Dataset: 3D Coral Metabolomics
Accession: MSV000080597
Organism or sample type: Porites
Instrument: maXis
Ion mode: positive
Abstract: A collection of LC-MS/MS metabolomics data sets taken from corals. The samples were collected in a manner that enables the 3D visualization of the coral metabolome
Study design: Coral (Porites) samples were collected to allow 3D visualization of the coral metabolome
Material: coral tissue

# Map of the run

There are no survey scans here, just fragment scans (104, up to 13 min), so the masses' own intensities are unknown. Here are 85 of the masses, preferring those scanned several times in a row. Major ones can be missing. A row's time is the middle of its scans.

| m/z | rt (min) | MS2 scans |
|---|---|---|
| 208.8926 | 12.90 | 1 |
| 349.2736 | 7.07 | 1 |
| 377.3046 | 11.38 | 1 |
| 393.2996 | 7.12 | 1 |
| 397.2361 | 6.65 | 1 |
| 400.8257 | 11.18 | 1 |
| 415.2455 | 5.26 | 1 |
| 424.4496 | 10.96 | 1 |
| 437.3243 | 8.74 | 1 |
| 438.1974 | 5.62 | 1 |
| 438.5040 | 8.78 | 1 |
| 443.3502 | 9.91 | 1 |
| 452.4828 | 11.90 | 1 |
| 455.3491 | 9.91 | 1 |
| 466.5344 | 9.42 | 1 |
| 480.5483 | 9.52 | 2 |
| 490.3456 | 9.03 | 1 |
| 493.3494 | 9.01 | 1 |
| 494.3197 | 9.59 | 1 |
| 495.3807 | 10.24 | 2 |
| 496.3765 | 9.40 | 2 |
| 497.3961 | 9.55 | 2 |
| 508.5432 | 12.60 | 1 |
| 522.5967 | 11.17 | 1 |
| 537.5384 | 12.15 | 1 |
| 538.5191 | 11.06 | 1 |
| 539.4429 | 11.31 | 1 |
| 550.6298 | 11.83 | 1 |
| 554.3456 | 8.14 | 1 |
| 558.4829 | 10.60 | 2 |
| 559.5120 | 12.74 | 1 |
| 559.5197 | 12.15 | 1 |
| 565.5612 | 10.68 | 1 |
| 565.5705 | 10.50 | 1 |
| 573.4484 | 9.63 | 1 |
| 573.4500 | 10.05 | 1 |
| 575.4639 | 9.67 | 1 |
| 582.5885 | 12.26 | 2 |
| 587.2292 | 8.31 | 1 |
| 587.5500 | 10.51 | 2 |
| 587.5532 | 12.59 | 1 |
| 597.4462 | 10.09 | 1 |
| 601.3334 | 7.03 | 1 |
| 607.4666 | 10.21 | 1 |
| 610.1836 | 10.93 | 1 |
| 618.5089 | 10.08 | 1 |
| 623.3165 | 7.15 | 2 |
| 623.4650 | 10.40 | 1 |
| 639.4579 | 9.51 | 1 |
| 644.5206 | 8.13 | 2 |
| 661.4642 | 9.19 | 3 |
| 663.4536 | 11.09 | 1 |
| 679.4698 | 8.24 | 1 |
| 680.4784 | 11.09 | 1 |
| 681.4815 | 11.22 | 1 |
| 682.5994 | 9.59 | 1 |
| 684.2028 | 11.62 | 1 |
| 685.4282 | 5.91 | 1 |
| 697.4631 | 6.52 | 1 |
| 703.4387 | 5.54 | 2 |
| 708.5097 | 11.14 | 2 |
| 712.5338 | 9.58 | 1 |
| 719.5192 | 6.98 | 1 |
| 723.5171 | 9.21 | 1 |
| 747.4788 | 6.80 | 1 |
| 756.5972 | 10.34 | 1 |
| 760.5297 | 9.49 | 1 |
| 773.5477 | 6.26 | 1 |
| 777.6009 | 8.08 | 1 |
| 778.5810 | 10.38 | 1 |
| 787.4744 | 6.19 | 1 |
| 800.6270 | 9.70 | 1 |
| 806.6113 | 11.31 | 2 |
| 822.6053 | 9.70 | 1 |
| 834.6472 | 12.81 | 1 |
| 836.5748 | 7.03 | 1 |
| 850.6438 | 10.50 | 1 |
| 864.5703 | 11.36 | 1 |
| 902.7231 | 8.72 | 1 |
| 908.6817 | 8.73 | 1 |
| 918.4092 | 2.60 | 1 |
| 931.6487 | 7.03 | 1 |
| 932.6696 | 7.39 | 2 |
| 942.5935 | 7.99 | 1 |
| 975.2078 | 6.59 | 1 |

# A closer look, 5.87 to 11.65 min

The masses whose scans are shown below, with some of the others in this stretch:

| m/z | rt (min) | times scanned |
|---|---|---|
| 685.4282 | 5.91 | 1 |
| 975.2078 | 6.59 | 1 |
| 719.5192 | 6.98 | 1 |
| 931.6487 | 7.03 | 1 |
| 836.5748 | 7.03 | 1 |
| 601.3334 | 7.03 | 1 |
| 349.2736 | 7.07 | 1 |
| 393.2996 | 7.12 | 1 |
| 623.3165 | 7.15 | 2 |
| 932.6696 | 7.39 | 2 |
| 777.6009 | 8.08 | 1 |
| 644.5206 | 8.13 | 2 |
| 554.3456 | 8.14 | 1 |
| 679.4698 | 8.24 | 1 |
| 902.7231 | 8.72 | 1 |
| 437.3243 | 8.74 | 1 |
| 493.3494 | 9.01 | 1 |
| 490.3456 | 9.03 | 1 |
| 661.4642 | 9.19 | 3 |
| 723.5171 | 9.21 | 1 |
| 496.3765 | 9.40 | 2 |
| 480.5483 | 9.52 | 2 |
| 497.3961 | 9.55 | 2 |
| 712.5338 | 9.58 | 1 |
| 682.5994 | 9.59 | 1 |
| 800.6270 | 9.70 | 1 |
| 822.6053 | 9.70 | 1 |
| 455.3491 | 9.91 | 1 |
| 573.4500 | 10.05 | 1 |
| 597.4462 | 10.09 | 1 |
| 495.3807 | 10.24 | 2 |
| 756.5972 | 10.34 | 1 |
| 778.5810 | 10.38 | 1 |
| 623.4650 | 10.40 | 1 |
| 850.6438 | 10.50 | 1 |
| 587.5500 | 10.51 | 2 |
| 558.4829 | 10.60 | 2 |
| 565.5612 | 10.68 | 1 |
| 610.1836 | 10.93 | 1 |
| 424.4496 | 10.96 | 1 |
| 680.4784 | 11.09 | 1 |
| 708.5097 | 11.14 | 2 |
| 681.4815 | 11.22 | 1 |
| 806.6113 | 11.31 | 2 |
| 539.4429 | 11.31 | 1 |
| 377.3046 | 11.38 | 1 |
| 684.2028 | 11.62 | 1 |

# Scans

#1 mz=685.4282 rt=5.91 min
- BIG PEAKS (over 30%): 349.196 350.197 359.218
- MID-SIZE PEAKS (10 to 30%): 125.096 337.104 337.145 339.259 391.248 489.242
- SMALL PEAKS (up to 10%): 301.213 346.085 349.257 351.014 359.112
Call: Tentative composition C38H62NaO9+. Confidence 0.58.
Peaks:
125.096 C8H13O+
301.213 C18H30NaO2+
349.257 C18H37O6+
359.218 C20H32NaO4+
489.242 C25H38NaO8+

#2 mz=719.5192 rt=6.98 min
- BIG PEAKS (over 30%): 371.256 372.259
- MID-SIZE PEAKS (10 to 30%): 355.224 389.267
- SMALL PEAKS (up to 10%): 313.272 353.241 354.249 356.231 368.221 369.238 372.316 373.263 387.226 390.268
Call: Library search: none. Tentative formulas, best first: C39H76O9P+ 0.25.

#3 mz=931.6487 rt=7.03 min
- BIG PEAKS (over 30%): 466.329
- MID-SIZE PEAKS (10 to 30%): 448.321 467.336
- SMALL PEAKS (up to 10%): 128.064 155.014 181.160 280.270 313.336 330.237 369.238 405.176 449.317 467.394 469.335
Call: A weak lead: LPE O-18:1, C23H48NO6P, [2M+H]+. This ion alone may not settle the call. Confidence 0.56.

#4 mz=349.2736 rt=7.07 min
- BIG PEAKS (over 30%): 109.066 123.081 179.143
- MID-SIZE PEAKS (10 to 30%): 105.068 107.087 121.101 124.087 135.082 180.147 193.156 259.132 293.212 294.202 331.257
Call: The ion is C22H37O3+. Much of the strong signal is not assigned to this ion.

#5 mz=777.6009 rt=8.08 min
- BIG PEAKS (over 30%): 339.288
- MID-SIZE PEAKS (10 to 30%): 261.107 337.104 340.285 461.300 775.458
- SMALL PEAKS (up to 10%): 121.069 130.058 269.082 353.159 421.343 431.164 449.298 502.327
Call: Tentative composition C43H86O9P+.
Peaks:
339.288 C21H39O3+
461.300 C24H46O6P+

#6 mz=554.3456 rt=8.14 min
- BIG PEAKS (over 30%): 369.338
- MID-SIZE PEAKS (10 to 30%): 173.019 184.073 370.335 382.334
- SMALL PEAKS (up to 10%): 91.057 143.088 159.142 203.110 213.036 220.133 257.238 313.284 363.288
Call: Probably LPS 20:0, C26H52NO9P, as [M+H]+. Confidence 0.75.
Peaks:
184.073 C5H15NO4P+
220.133 C13H18NO2+
363.288 C23H39O3+
369.338 C23H45O3+
382.334 C23H44NO3+

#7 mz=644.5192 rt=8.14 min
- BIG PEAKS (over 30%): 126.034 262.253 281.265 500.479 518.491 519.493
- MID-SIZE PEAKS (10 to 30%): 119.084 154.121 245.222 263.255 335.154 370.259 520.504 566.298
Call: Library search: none. Formula: undetermined.

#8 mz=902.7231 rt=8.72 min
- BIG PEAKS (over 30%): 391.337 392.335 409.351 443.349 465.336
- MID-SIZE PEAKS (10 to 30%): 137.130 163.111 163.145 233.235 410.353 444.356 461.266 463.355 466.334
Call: Tentative composition C58H96NO6+. Confidence 0.83.
Peaks:
163.111 C11H15O+
391.337 C29H43+
392.335 C21H46NO5+
443.349 C29H47O3+
461.266 C30H37O4+
463.355 C32H47O2+
465.336 C31H45O3+
466.334 C30H44NO3+

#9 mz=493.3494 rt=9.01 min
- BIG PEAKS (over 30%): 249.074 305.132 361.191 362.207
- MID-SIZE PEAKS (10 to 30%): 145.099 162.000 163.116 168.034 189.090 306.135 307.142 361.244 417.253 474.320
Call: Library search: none. Formula: undetermined.

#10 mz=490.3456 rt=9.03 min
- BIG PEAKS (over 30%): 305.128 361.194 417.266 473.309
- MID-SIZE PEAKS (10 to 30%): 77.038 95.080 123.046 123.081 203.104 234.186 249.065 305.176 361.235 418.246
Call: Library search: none. Formula: undetermined. Low-mass fragments fit 123.081 C8H11O+.

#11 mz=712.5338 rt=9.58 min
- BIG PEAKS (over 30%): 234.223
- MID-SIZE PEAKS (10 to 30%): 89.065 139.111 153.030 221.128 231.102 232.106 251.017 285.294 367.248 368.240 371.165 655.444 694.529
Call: Tentative composition C40H74NO9+.

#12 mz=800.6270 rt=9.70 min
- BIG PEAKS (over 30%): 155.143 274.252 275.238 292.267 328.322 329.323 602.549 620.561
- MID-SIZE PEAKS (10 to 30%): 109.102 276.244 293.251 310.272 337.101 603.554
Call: Tentative composition C45H86NO10+. Confidence 0.60.
Peaks:
109.102 C8H13+
155.143 C10H19O+
274.252 C19H32N+
275.238 C19H31O+
310.272 C19H36NO2+
328.322 C20H42NO2+
602.549 C39H72NO3+
620.561 C39H74NO4+

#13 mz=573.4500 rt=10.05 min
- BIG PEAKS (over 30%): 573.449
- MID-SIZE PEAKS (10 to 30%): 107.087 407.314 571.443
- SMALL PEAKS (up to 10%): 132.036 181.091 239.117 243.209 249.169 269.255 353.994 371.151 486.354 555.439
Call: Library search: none. Formula: undetermined. Losses from the precursor: H2O to 555.439. Low-mass fragments fit 107.087 C8H11+.

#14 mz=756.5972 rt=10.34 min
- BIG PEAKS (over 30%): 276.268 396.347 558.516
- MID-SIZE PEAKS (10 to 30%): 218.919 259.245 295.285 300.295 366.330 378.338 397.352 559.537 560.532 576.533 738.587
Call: Probably HexCer 37:2;O3, C43H81NO9, as [M+H]+. Confidence 0.75.
Peaks:
276.268 C19H34N+
378.338 C24H44NO2+
396.347 C24H46NO3+
576.533 C37H70NO3+
738.587 C43H80NO8+ (H2O lost)

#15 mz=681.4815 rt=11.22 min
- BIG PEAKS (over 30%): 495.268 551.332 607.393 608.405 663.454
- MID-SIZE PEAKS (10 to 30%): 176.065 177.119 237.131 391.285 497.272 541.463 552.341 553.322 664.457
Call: Tentatively Tris(2,4-di-tert-butylphenyl)phosphate, CC(C)(C)c1ccc(OP(=O)(Oc2ccc(C(C)(C)C)cc2C(C)(C)C)Oc2ccc(C(C)(C)C)cc2C(C)(C)C)c(C(C)(C)C)c1 or a related isomer (C42H63O4P, [M+NH4]+). The selected precursor is its M+1 isotope peak. Confidence 0.50.

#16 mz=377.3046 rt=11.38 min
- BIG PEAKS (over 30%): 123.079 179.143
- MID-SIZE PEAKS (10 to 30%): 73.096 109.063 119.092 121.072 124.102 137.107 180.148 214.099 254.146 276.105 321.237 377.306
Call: The ion is C24H41O3+. Much of the strong signal is not assigned to this ion.

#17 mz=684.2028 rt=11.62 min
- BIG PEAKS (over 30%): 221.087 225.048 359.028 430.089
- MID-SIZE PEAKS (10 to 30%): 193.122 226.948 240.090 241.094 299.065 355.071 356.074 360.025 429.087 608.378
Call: Reads as siloxane background ion. A better scan would help confirm this. Confidence 0.93.

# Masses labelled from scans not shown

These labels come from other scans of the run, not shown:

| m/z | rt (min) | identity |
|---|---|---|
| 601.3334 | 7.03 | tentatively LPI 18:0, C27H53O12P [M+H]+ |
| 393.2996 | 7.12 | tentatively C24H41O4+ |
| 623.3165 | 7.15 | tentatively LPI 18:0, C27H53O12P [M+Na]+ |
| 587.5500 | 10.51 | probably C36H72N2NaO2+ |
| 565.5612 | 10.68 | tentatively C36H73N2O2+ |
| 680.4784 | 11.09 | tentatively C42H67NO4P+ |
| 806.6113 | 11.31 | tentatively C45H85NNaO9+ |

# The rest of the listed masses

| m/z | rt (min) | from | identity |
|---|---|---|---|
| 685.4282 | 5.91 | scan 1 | tentatively C38H62NaO9+ |
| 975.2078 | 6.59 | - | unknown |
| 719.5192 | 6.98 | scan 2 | unknown |
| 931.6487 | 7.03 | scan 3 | tentatively LPE O-18:1, C23H48NO6P [2M+H]+ |
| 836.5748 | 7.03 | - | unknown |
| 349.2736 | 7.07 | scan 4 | probably C22H37O3+ (the spectrum may be mixed) |
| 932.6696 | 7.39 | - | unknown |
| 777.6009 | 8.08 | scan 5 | tentatively C43H86O9P+ |
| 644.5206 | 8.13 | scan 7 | unknown |
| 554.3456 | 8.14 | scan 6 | likely LPS 20:0, C26H52NO9P [M+H]+ |
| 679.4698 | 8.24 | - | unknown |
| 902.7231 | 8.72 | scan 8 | tentatively C58H96NO6+ |
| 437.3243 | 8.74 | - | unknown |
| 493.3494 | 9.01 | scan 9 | unknown |
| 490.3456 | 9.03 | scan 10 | unknown |
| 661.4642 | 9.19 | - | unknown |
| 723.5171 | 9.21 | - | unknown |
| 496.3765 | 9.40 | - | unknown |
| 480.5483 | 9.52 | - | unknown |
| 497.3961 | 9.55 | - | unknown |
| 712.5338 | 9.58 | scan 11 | tentatively C40H74NO9+ |
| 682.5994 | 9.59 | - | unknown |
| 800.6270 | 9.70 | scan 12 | tentatively C45H86NO10+ |
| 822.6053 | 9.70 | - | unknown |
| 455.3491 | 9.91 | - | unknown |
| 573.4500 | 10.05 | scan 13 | unknown |
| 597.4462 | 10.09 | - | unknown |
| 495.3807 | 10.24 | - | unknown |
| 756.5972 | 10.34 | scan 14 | likely HexCer 37:2;O3, C43H81NO9 [M+H]+ |
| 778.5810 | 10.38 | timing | probably [M+Na]+ of the molecule that gives 756.5972 (likely HexCer 37:2;O3) |
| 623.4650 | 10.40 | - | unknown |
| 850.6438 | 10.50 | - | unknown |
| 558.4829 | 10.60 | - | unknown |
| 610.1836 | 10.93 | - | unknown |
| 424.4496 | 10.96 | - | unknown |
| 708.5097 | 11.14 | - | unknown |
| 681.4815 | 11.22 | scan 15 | perhaps an isotope peak of C42H67NO4P+ |
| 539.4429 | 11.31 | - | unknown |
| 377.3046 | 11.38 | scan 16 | probably C24H41O3+ (the spectrum may be mixed) |
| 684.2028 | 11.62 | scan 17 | probably a siloxane background ion |

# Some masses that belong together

- At 10.34 min, 2 masses probably come from one molecule, likely HexCer 37:2;O3 (C43H81NO9): 756.5972 [M+H]+ and 778.5810 [M+Na]+.